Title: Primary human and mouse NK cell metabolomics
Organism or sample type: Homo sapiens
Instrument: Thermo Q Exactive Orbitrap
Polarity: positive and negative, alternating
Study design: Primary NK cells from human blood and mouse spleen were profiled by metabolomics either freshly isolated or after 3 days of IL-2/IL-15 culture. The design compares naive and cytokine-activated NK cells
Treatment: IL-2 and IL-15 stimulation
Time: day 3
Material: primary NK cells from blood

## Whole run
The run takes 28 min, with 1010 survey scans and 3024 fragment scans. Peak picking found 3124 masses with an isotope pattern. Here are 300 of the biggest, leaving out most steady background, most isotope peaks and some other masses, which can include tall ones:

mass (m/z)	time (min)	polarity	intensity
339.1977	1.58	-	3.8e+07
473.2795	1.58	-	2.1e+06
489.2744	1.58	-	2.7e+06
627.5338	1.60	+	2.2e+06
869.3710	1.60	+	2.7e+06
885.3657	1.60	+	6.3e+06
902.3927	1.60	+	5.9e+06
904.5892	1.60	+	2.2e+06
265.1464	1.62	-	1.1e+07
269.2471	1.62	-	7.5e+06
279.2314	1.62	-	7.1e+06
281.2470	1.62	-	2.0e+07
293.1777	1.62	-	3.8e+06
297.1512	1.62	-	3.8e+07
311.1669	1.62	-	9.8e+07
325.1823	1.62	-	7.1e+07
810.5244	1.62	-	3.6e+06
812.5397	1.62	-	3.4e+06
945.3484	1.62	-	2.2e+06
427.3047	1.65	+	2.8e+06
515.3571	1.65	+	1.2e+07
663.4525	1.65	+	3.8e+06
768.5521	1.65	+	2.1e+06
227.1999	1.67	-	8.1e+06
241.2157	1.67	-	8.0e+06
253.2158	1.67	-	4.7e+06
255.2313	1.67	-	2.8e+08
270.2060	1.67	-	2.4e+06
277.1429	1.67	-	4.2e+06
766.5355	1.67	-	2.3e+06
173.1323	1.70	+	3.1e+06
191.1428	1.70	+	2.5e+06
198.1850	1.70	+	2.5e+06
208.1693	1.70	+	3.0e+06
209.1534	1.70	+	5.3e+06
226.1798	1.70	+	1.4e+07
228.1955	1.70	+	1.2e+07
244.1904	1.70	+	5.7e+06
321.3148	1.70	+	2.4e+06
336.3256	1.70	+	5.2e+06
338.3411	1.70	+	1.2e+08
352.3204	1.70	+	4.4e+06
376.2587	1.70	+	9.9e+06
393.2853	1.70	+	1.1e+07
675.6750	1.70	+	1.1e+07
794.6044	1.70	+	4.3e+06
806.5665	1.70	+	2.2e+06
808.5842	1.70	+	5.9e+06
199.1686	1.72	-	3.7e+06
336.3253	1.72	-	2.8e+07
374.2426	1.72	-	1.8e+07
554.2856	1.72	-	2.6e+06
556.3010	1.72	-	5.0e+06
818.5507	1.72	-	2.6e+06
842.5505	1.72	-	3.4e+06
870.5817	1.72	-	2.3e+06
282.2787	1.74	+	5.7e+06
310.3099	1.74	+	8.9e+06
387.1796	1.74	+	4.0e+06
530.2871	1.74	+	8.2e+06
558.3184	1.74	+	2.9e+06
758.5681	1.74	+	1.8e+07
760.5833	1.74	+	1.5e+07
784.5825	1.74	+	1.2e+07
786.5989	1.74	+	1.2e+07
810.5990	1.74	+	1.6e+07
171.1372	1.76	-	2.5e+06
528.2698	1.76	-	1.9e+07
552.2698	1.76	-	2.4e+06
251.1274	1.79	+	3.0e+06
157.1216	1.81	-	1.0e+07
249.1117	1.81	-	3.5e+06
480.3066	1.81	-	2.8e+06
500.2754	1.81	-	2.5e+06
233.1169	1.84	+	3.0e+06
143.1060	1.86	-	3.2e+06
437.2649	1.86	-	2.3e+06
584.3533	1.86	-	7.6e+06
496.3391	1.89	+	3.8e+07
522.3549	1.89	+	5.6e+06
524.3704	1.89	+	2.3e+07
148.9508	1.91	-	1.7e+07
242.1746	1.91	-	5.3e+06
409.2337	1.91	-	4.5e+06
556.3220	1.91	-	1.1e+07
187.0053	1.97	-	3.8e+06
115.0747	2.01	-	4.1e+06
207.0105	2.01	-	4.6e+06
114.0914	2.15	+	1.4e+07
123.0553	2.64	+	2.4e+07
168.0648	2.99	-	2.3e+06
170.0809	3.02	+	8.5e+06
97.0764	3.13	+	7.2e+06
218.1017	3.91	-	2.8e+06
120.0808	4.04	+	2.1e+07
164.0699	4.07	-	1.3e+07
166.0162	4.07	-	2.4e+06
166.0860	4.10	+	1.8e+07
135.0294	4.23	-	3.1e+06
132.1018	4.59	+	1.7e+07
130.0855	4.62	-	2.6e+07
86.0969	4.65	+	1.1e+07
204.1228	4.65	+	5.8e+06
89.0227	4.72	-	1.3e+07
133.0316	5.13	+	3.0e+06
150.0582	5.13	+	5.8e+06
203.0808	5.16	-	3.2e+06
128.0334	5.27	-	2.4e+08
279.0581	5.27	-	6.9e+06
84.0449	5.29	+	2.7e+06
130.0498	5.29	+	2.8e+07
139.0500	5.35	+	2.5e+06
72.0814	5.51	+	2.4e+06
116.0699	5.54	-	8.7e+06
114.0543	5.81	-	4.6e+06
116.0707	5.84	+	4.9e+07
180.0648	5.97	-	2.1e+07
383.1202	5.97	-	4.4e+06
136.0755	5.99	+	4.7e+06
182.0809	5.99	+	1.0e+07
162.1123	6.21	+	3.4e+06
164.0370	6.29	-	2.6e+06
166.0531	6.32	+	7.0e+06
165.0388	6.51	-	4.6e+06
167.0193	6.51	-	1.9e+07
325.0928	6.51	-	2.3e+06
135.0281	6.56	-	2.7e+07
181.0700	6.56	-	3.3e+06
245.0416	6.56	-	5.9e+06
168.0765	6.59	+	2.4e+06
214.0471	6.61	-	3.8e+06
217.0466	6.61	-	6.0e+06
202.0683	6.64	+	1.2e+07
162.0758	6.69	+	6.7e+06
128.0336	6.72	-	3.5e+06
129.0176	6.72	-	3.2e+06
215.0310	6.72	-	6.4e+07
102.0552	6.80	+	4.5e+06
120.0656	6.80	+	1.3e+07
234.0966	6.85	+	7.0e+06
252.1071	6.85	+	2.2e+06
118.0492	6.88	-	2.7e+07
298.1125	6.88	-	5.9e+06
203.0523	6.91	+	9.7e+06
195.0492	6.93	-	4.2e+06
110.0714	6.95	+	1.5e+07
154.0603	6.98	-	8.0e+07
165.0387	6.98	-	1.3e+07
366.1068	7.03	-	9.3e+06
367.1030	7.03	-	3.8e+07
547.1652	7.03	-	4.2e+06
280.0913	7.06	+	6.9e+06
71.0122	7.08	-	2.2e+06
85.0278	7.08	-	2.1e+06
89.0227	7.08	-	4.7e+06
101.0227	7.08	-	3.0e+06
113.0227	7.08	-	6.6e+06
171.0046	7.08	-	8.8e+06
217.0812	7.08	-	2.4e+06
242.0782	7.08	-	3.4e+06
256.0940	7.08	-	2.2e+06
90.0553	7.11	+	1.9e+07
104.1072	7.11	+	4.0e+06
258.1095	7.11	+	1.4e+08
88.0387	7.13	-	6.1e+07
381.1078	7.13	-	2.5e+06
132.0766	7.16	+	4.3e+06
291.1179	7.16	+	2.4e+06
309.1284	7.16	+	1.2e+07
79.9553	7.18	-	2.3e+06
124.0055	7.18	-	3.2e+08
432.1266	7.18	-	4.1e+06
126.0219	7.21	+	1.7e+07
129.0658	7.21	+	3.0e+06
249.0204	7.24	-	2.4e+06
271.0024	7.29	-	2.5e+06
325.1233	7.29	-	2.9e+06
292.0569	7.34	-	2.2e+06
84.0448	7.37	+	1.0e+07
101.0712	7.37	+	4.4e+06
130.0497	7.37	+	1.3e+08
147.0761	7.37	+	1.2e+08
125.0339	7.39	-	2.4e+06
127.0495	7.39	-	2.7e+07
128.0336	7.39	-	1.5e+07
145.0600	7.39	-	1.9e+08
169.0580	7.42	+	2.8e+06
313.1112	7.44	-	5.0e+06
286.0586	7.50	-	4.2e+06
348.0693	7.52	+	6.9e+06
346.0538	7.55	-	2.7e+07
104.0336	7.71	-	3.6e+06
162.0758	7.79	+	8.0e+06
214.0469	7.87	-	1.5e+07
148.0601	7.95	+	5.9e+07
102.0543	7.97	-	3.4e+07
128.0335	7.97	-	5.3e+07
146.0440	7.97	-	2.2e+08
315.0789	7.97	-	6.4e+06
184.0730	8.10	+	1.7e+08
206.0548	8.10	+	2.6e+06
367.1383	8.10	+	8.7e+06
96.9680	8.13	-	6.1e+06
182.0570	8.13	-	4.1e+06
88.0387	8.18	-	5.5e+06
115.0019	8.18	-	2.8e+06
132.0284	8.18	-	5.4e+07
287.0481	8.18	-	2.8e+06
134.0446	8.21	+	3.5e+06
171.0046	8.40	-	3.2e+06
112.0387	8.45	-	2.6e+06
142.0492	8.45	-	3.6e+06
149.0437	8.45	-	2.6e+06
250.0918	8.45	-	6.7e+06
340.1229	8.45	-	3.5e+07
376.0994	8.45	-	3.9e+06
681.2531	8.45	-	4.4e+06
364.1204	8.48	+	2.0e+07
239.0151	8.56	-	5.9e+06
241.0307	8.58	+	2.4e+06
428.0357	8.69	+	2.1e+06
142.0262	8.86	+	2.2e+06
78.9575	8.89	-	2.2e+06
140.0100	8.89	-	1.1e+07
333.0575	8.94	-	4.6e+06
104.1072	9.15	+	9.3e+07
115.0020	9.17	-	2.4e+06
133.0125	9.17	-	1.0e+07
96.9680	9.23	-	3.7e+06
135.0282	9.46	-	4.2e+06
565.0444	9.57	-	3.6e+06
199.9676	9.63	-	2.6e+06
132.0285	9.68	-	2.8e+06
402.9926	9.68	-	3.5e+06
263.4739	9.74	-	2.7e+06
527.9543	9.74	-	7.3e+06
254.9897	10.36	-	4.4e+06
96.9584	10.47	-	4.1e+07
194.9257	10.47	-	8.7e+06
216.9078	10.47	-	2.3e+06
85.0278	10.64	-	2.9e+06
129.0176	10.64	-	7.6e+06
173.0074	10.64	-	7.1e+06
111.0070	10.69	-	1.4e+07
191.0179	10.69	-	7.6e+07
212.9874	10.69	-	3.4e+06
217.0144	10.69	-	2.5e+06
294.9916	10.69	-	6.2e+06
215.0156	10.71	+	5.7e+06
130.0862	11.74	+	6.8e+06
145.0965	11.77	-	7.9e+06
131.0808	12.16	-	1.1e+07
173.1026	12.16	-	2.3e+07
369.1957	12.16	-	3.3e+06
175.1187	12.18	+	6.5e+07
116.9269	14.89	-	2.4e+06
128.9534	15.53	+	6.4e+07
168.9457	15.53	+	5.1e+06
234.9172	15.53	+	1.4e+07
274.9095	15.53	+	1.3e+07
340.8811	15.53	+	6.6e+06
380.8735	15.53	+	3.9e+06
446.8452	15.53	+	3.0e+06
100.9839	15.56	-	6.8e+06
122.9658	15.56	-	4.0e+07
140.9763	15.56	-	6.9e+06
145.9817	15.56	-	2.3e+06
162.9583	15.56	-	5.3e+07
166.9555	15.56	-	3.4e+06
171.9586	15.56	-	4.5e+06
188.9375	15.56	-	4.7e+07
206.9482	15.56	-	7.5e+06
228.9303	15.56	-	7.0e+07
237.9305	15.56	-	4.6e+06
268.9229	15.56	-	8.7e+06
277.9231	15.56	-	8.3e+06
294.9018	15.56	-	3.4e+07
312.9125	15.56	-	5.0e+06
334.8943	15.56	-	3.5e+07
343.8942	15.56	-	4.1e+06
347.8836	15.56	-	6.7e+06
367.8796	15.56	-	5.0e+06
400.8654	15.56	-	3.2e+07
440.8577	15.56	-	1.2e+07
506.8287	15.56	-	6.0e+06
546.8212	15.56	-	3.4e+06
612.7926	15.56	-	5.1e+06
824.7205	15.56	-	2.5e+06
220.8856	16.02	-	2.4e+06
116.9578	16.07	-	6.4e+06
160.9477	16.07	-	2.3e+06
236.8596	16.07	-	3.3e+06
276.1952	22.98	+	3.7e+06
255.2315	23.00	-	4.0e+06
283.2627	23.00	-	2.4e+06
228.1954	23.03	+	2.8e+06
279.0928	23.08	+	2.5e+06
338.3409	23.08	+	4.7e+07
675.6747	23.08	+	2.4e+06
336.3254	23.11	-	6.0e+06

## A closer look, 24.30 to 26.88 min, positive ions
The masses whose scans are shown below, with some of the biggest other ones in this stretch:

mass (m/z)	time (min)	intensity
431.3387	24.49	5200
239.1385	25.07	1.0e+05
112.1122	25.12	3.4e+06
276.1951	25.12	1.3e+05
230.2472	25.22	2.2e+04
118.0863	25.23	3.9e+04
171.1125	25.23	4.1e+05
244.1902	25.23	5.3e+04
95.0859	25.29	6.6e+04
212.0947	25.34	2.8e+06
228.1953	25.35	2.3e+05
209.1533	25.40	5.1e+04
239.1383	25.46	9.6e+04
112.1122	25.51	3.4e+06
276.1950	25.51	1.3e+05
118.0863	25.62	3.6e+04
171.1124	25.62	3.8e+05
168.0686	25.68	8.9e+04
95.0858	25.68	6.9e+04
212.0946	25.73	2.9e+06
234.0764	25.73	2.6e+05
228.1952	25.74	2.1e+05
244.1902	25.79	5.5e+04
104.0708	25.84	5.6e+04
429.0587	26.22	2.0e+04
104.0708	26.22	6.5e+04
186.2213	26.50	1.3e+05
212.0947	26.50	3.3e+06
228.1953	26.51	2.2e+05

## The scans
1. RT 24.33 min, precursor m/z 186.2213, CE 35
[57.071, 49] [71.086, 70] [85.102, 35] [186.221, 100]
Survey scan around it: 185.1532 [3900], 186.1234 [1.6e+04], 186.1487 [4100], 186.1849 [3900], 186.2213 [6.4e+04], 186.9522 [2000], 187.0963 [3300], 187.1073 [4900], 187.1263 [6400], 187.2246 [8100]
Composition C12H28N+; not identified further. (p = 1.00).
Peak assignments: m/z 186.221 C12H28N+ (precursor) | m/z 85.102 C6H13+ | m/z 71.086 C5H11+ | m/z 57.071 C4H9+

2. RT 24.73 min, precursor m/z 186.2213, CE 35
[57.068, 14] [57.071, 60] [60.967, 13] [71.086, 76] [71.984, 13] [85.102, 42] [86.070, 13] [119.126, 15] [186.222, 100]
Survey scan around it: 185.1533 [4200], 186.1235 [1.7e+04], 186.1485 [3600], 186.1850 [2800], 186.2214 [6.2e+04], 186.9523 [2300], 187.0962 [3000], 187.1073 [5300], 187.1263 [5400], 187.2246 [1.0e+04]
Composition C12H28N+; not identified further. (p = 0.99).
Peak assignments: m/z 186.222 C12H28N+ (precursor) | m/z 85.102 C6H13+ | m/z 71.086 C5H11+ | m/z 57.071 C4H9+

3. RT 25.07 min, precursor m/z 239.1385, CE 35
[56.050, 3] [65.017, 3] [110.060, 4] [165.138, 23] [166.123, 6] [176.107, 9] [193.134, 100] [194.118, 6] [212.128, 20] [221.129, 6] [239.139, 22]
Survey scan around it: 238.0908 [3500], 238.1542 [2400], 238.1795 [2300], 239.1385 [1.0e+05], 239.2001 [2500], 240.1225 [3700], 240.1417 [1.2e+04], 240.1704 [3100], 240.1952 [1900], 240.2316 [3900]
Composition C12H19N2O3+; not identified further. (p = 0.98).
Peak assignments: m/z 239.139 C12H19N2O3+ (precursor) | m/z 221.129 C12H17N2O2+ (H2O lost) | m/z 212.128 C11H18NO3+ (HCN lost) | m/z 194.118 C11H16NO2+ (CH3NO lost) | m/z 193.134 C11H17N2O+ (CH2O2 lost) | m/z 176.107 C11H14NO+ (CH5NO2 lost) | m/z 166.123 C10H16NO+ (C2H3NO2 lost) | m/z 165.138 C10H17N2+ (C2H2O3 lost)
Ranked candidates for C12H18N2O3 [M+H]+: O=C(O)C1C2CNCC(C2)C2CCCC(=O)N21 (0.04) | 2-amino-6-(2-formyl-5-methylpyrrol-1-yl)hexanoic acid, Cc1ccc(C=O)n1CCCCC(N)C(=O)O (in silico) (0.04) | O=C(O)C1CC2(CN1)CC1(CCCC1)NC2=O (0.03) | something else (0.89)

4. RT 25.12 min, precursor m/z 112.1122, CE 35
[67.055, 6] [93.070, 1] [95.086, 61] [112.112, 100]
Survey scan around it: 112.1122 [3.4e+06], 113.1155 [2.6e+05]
Composition C7H14N+; not identified further. (p = 1.00).
Peak assignments: m/z 112.112 C7H14N+ (precursor) | m/z 95.086 C7H11+ (NH3 lost) | m/z 67.055 C5H7+ (C2H7N lost)

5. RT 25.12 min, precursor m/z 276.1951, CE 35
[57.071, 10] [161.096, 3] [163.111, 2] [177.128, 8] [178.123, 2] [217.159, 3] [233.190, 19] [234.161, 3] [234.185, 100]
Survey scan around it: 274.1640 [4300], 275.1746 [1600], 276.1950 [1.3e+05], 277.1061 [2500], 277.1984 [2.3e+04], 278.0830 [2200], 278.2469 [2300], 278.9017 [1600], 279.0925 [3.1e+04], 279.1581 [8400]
Composition C17H26NO2+; not identified further. (p = 0.99).
Peak assignments: m/z 234.185 C15H24NO+ (C2H2O lost) | m/z 233.190 C16H25O+ (HNCO lost) | m/z 177.128 C12H17O+ (C5H9NO lost) | m/z 57.071 C4H9+

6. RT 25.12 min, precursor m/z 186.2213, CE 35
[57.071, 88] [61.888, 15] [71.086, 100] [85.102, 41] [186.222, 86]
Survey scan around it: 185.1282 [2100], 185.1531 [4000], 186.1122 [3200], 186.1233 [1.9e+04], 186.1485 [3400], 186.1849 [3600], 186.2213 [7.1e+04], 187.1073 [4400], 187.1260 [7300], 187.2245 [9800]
Composition C12H28N+; not identified further. (p = 1.00).
Peak assignments: m/z 186.222 C12H28N+ (precursor) | m/z 85.102 C6H13+ | m/z 71.086 C5H11+ | m/z 57.071 C4H9+

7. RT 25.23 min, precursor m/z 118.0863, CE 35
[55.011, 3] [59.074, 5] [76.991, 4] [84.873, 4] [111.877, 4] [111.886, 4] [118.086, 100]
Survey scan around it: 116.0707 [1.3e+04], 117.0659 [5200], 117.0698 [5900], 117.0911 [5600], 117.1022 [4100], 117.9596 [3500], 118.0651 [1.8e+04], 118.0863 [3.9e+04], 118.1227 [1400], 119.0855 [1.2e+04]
Tentative composition C5H12NO2+.

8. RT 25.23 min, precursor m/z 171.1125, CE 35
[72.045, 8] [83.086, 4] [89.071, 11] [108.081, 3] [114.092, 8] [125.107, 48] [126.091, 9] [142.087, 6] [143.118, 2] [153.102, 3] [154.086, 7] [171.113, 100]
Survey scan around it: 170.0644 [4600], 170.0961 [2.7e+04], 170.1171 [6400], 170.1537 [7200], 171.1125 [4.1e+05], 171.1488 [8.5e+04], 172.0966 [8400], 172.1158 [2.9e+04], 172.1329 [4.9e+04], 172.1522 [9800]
Composition C8H15N2O2+; not identified further. (p = 0.99).
Peak assignments: m/z 171.113 C8H15N2O2+ (precursor) | m/z 154.086 C8H12NO2+ (NH3 lost) | m/z 153.102 C8H13N2O+ (H2O lost) | m/z 143.118 C7H15N2O+ (CO lost) | m/z 142.087 C7H12NO2+ (CH3N lost) | m/z 126.091 C7H12NO+ (CH3NO lost) | m/z 125.107 C7H13N2+ (CH2O2 lost) | m/z 114.092 C6H12NO+ (C2H3NO lost) | m/z 108.081 C7H10N+ (CH5NO2 lost) | m/z 89.071 C3H9N2O+ (C5H6O lost) | m/z 83.086 C6H11+ (C2H4N2O2 lost) | m/z 72.045 C3H6NO+ (C5H9NO lost)

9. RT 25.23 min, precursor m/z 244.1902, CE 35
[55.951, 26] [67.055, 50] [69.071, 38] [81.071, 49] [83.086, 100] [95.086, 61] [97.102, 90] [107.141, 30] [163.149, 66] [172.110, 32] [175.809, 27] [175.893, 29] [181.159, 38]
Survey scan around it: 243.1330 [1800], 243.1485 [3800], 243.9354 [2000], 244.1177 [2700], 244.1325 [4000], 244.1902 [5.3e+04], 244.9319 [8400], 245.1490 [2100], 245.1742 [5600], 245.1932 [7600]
Composition C13H26NO3+; not identified further. (p = 0.99).
Peak assignments: m/z 181.159 C12H21O+ (CH5NO2 lost) | m/z 163.149 C12H19+ | m/z 97.102 C7H13+ | m/z 95.086 C7H11+ | m/z 83.086 C6H11+ | m/z 81.071 C6H9+ | m/z 69.071 C5H9+ | m/z 67.055 C5H7+

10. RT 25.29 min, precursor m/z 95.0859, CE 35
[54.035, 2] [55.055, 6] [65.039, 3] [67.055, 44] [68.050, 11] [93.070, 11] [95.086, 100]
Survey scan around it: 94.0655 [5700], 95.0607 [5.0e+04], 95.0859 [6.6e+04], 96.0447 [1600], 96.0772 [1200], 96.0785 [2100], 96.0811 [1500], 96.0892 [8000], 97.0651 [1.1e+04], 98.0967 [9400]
Composition C7H11+; not identified further. (p = 0.99).
Peak assignments: m/z 95.086 C7H11+ (precursor) | m/z 67.055 C5H7+ (C2H4 lost) | m/z 65.039 C5H5+ (C2H6 lost) | m/z 55.055 C4H7+ (C3H4 lost)

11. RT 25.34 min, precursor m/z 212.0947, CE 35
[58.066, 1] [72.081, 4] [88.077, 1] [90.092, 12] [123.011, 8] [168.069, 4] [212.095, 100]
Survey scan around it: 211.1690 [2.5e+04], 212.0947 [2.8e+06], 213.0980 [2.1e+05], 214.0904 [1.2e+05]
Composition C7H18NO4S+; not identified further. (p = 1.00).
Peak assignments: m/z 212.095 C7H18NO4S+ (precursor) | m/z 168.069 C5H14NO3S+ (C2H4O lost) | m/z 123.011 C3H7O3S+ (C4H11NO lost) | m/z 90.092 C4H12NO+ | m/z 88.077 C4H10NO+ | m/z 72.081 C4H10N+ | m/z 58.066 C3H8N+

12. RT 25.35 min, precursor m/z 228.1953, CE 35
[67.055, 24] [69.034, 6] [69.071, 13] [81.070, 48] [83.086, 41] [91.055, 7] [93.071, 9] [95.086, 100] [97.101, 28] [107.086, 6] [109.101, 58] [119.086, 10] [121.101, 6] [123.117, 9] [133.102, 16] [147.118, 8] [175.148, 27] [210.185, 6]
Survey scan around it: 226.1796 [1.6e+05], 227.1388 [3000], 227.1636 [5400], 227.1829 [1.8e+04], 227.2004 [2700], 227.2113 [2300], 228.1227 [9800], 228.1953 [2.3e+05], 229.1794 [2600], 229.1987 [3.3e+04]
Composition C13H26NO2+; not identified further. (p = 1.00).
Peak assignments: m/z 210.185 C13H24NO+ (H2O lost) | m/z 175.148 C13H19+ (2 H2O + NH3 lost) | m/z 147.118 C11H15+ | m/z 133.102 C10H13+ | m/z 123.117 C9H15+ | m/z 121.101 C9H13+ | m/z 119.086 C9H11+ | m/z 109.101 C8H13+ | m/z 107.086 C8H11+ | m/z 97.101 C7H13+ | m/z 95.086 C7H11+ | m/z 93.071 C7H9+ | m/z 91.055 C7H7+ | m/z 83.086 C6H11+ | m/z 81.070 C6H9+ | m/z 69.071 C5H9+ | m/z 69.034 C4H5O+ | m/z 67.055 C5H7+

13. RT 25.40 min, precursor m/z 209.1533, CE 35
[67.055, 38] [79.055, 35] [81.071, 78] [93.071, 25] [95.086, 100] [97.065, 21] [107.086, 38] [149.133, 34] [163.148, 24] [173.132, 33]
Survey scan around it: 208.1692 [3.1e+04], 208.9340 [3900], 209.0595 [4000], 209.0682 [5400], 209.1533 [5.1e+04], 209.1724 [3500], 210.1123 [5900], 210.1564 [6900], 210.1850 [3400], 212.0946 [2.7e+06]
Composition C13H21O2+; not identified further. (p = 1.00).
Peak assignments: m/z 173.132 C13H17+ (2 H2O lost) | m/z 163.148 C12H19+ (CH2O2 lost) | m/z 149.133 C11H17+ (C2H4O2 lost) | m/z 107.086 C8H11+ | m/z 97.065 C6H9O+ | m/z 95.086 C7H11+ | m/z 93.071 C7H9+ | m/z 81.071 C6H9+ | m/z 79.055 C6H7+ | m/z 67.055 C5H7+

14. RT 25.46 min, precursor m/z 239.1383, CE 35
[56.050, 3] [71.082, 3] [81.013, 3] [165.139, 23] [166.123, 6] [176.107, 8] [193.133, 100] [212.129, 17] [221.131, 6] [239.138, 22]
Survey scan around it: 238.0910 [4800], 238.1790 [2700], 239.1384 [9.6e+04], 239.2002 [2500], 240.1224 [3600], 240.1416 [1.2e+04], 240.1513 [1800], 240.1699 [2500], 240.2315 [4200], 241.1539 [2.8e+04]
Composition C12H19N2O3+; not identified further. (p = 0.98).
Peak assignments: m/z 239.138 C12H19N2O3+ (precursor) | m/z 221.131 C12H17N2O2+ (H2O lost) | m/z 212.129 C11H18NO3+ (HCN lost) | m/z 193.133 C11H17N2O+ (CH2O2 lost) | m/z 176.107 C11H14NO+ (CH5NO2 lost) | m/z 166.123 C10H16NO+ (C2H3NO2 lost) | m/z 165.139 C10H17N2+ (C2H2O3 lost)
Ranked candidates for C12H18N2O3 [M+H]+: O=C(O)C1C2CNCC(C2)C2CCCC(=O)N21 (0.04) | 2-amino-6-(2-formyl-5-methylpyrrol-1-yl)hexanoic acid, Cc1ccc(C=O)n1CCCCC(N)C(=O)O (in silico) (0.04) | O=C(O)C1CC2(CN1)CC1(CCCC1)NC2=O (0.03) | something else (0.89)

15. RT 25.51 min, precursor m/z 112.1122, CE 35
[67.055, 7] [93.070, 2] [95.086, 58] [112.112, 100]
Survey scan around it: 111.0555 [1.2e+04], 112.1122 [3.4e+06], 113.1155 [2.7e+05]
Composition C7H14N+; not identified further. (p = 1.00).
Peak assignments: m/z 112.112 C7H14N+ (precursor) | m/z 95.086 C7H11+ (NH3 lost) | m/z 67.055 C5H7+ (C2H7N lost)

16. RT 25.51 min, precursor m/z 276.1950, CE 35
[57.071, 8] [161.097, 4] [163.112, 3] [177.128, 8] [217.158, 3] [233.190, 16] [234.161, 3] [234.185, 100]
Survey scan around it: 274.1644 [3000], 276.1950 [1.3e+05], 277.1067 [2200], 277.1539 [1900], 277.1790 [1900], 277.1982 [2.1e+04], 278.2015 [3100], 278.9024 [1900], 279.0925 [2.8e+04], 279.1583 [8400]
Composition C17H26NO2+; not identified further. (p = 0.99).
Peak assignments: m/z 234.185 C15H24NO+ (C2H2O lost) | m/z 233.190 C16H25O+ (HNCO lost) | m/z 177.128 C12H17O+ (C5H9NO lost) | m/z 57.071 C4H9+

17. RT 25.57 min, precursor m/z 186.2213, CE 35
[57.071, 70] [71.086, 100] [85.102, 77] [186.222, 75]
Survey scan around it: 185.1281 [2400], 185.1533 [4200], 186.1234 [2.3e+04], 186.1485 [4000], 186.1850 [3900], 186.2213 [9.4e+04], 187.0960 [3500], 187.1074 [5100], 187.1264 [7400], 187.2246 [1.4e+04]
Composition C12H28N+; not identified further. (p = 1.00). Likely class: Organonitrogen compounds.
Peak assignments: m/z 186.222 C12H28N+ (precursor) | m/z 85.102 C6H13+ | m/z 71.086 C5H11+ | m/z 57.071 C4H9+

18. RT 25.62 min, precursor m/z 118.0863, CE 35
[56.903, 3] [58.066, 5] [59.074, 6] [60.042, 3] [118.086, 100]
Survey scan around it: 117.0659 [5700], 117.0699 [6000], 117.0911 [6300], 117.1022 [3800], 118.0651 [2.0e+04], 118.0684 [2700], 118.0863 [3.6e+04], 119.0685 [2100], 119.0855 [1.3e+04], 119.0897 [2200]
Composition C5H12NO2+; not identified further. (p = 1.00).
Peak assignments: m/z 118.086 C5H12NO2+ (precursor) | m/z 58.066 C3H8N+ (C2H4O2 lost)

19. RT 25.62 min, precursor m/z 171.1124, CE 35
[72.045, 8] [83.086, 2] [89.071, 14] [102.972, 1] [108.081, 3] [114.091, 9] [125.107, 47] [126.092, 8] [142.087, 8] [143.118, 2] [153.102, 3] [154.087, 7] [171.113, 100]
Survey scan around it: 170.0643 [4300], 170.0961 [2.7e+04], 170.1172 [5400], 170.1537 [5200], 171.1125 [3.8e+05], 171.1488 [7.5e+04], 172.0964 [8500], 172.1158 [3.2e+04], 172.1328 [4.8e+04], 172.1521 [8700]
Composition C8H15N2O2+; not identified further. (p = 0.99).
Peak assignments: m/z 171.113 C8H15N2O2+ (precursor) | m/z 154.087 C8H12NO2+ (NH3 lost) | m/z 153.102 C8H13N2O+ (H2O lost) | m/z 143.118 C7H15N2O+ (CO lost) | m/z 142.087 C7H12NO2+ (CH3N lost) | m/z 126.092 C7H12NO+ (CH3NO lost) | m/z 125.107 C7H13N2+ (CH2O2 lost) | m/z 114.091 C6H12NO+ (C2H3NO lost) | m/z 108.081 C7H10N+ (CH5NO2 lost) | m/z 89.071 C3H9N2O+ (C5H6O lost) | m/z 83.086 C6H11+ (C2H4N2O2 lost) | m/z 72.045 C3H6NO+ (C5H9NO lost)

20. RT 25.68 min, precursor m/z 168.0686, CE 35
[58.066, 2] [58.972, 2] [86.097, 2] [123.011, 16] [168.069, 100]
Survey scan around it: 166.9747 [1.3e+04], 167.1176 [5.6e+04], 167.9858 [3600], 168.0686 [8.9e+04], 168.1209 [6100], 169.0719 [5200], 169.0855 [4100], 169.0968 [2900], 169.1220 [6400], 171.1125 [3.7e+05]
Composition C5H14NO3S+; not identified further. May be an in-source fragment. (p = 0.97).
Peak assignments: m/z 168.069 C5H14NO3S+ (precursor) | m/z 123.011 C3H7O3S+ (C2H7N lost) | m/z 86.097 C5H12N+ (H2O3S lost) | m/z 58.066 C3H8N+

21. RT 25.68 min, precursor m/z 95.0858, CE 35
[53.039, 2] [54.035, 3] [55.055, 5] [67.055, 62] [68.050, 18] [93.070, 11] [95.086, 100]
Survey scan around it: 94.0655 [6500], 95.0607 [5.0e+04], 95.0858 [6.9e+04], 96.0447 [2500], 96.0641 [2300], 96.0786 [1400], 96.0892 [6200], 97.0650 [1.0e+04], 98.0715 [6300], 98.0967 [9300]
Composition C7H11+; not identified further. (p = 0.99).
Peak assignments: m/z 95.086 C7H11+ (precursor) | m/z 67.055 C5H7+ (C2H4 lost) | m/z 55.055 C4H7+ (C3H4 lost)

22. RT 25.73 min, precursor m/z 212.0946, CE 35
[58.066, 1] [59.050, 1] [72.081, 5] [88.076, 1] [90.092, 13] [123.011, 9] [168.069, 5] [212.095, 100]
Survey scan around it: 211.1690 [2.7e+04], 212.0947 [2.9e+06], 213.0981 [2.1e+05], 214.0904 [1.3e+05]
Composition C7H18NO4S+; not identified further. (p = 1.00).
Peak assignments: m/z 212.095 C7H18NO4S+ (precursor) | m/z 168.069 C5H14NO3S+ (C2H4O lost) | m/z 123.011 C3H7O3S+ (C4H11NO lost) | m/z 90.092 C4H12NO+ | m/z 88.076 C4H10NO+ | m/z 72.081 C4H10N+ | m/z 59.050 C3H7O+ | m/z 58.066 C3H8N+

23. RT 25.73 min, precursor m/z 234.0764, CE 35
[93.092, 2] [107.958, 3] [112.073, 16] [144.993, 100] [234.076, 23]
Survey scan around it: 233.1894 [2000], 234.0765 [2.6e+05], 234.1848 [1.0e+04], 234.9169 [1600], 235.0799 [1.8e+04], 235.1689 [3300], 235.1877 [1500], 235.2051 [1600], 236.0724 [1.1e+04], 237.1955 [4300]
Composition C7H17NNaO4S+; not identified further. This ion alone may not settle the call. (p = 0.98).
Peak assignments: m/z 234.076 C7H17NNaO4S+ (precursor) | m/z 144.993 C3H6NaO3S+ (C4H11NO lost) | m/z 112.073 C4H11NNaO+

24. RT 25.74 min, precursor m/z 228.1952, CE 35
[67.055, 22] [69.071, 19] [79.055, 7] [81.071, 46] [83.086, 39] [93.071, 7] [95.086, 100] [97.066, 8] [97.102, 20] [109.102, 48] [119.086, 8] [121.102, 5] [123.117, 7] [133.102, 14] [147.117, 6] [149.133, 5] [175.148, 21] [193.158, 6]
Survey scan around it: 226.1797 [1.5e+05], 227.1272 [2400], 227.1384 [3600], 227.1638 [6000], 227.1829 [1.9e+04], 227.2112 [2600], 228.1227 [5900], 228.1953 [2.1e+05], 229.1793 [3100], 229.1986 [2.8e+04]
Composition C13H26NO2+; not identified further. (p = 1.00).
Peak assignments: m/z 193.158 C13H21O+ (H2O + NH3 lost) | m/z 175.148 C13H19+ (2 H2O + NH3 lost) | m/z 149.133 C11H17+ | m/z 147.117 C11H15+ | m/z 133.102 C10H13+ | m/z 123.117 C9H15+ | m/z 121.102 C9H13+ | m/z 119.086 C9H11+ | m/z 109.102 C8H13+ | m/z 97.102 C7H13+ | m/z 97.066 C6H9O+ | m/z 95.086 C7H11+ | m/z 93.071 C7H9+ | m/z 83.086 C6H11+ | m/z 81.071 C6H9+ | m/z 79.055 C6H7+ | m/z 69.071 C5H9+ | m/z 67.055 C5H7+

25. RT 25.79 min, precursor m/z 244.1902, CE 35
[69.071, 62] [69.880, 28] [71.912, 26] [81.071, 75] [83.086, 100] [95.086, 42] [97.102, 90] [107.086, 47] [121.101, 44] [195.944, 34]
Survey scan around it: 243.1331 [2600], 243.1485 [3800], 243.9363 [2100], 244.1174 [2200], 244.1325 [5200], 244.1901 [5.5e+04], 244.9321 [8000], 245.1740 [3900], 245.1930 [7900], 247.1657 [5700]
Composition C13H26NO3+; not identified further. (p = 0.99).
Peak assignments: m/z 121.101 C9H13+ | m/z 107.086 C8H11+ | m/z 97.102 C7H13+ | m/z 95.086 C7H11+ | m/z 83.086 C6H11+ | m/z 81.071 C6H9+ | m/z 69.071 C5H9+

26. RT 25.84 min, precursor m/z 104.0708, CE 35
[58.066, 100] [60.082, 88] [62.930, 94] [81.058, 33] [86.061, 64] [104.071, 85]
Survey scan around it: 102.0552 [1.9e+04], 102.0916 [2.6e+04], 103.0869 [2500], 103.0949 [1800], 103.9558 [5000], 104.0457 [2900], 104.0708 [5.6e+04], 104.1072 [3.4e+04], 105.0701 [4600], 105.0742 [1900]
Composition C4H10NO2+; not identified further. (p = 0.97).
Peak assignments: m/z 104.071 C4H10NO2+ (precursor) | m/z 86.061 C4H8NO+ (H2O lost) | m/z 60.082 C3H10N+ (CO2 lost) | m/z 58.066 C3H8N+ (CH2O2 lost)

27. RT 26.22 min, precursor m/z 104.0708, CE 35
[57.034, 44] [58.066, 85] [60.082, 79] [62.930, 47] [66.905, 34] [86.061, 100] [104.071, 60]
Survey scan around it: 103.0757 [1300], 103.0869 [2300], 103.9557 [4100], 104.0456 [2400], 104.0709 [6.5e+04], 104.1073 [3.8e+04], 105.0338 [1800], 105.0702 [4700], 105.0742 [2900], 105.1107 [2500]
[M+H]+ of C4H9NO2; probably 3-aminoisobutanoic acid, CC(CN)C(=O)O or a near isomer. (p = 0.81).
Peak assignments: m/z 104.071 C4H10NO2+ (precursor) | m/z 86.061 C4H8NO+ (H2O lost) | m/z 60.082 C3H10N+ (CO2 lost) | m/z 58.066 C3H8N+ (CH2O2 lost) | m/z 57.034 C3H5O+ (CH5NO lost)
Ranked candidates for C4H9NO2 [M+H]+: 3-aminoisobutanoic acid, CC(CN)C(=O)O (0.35) | something else (0.65)

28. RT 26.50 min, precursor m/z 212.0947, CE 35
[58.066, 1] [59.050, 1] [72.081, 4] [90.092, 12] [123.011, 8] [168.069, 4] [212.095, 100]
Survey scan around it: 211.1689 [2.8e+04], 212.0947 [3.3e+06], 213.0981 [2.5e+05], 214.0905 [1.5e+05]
Composition C7H18NO4S+; not identified further. (p = 1.00). Likely class: Organic sulfonic acids and derivatives.
Peak assignments: m/z 212.095 C7H18NO4S+ (precursor) | m/z 168.069 C5H14NO3S+ (C2H4O lost) | m/z 123.011 C3H7O3S+ (C4H11NO lost) | m/z 90.092 C4H12NO+ | m/z 72.081 C4H10N+ | m/z 59.050 C3H7O+ | m/z 58.066 C3H8N+

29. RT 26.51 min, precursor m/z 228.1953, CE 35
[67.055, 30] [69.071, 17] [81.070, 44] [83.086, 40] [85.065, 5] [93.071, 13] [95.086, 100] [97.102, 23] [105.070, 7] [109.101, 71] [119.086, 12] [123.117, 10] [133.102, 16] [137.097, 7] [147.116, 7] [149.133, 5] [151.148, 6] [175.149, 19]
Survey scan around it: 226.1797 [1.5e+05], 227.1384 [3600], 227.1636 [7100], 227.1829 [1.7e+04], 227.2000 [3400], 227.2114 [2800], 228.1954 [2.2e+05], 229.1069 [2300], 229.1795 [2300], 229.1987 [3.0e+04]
Composition C13H26NO2+; not identified further. (p = 1.00).
Peak assignments: m/z 175.149 C13H19+ (2 H2O + NH3 lost) | m/z 151.148 C11H19+ (C2H7NO2 lost) | m/z 149.133 C11H17+ | m/z 147.116 C11H15+ | m/z 133.102 C10H13+ | m/z 123.117 C9H15+ | m/z 119.086 C9H11+ | m/z 109.101 C8H13+ | m/z 105.070 C8H9+ | m/z 97.102 C7H13+ | m/z 95.086 C7H11+ | m/z 93.071 C7H9+ | m/z 85.065 C5H9O+ | m/z 83.086 C6H11+ | m/z 81.070 C6H9+ | m/z 69.071 C5H9+ | m/z 67.055 C5H7+

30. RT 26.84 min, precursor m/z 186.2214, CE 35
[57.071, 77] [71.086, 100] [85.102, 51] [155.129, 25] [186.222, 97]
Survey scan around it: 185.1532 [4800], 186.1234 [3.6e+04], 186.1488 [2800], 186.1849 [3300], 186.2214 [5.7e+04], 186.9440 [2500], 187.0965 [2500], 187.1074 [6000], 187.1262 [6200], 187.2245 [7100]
Composition C12H28N+; not identified further. (p = 1.00).
Peak assignments: m/z 186.222 C12H28N+ (precursor) | m/z 85.102 C6H13+ | m/z 71.086 C5H11+ | m/z 57.071 C4H9+

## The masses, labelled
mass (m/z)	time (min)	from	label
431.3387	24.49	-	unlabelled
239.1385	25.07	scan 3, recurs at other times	C12H19N2O3+ (perhaps background, or a peak's tail)
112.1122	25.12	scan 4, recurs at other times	C7H14N+ (perhaps background, or a peak's tail)
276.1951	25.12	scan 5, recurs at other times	C17H26NO2+ (perhaps background, or a peak's tail)
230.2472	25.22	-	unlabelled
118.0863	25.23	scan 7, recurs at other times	tentatively C5H12NO2+ (perhaps background, or a peak's tail)
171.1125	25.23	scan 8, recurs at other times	C8H15N2O2+ (perhaps background, or a peak's tail)
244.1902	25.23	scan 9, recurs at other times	C13H26NO3+ (perhaps background, or a peak's tail)
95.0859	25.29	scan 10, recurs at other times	C7H11+ (perhaps background, or a peak's tail)
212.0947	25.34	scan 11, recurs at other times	C7H18NO4S+ (perhaps background, or a peak's tail)
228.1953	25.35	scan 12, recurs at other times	C13H26NO2+ (perhaps background, or a peak's tail)
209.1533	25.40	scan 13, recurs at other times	C13H21O2+ (perhaps background, or a peak's tail)
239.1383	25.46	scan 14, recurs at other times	C12H19N2O3+ (perhaps background, or a peak's tail)
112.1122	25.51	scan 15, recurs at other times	C7H14N+ (perhaps background, or a peak's tail)
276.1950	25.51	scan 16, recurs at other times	C17H26NO2+ (perhaps background, or a peak's tail)
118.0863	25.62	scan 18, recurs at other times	C5H12NO2+ (perhaps background, or a peak's tail)
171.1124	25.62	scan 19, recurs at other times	C8H15N2O2+ (perhaps background, or a peak's tail)
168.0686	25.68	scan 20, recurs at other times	C5H14NO3S+ (perhaps background, or a peak's tail)
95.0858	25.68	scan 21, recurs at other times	C7H11+ (perhaps background, or a peak's tail)
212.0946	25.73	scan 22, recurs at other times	C7H18NO4S+ (perhaps background, or a peak's tail)
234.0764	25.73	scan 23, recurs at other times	probably C7H17NNaO4S+ (perhaps background, or a peak's tail)
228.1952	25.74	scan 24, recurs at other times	C13H26NO2+ (perhaps background, or a peak's tail)
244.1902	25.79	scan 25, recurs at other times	C13H26NO3+ (perhaps background, or a peak's tail)
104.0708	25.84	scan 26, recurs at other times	C4H10NO2+ (perhaps background, or a peak's tail)
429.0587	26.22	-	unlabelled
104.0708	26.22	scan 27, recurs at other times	likely 3-aminoisobutanoic acid or an isomer, C4H9NO2 [M+H]+ (perhaps background, or a peak's tail)
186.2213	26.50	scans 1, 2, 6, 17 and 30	C12H28N+
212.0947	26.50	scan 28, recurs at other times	C7H18NO4S+ (perhaps background, or a peak's tail)
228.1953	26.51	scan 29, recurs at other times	C13H26NO2+ (perhaps background, or a peak's tail)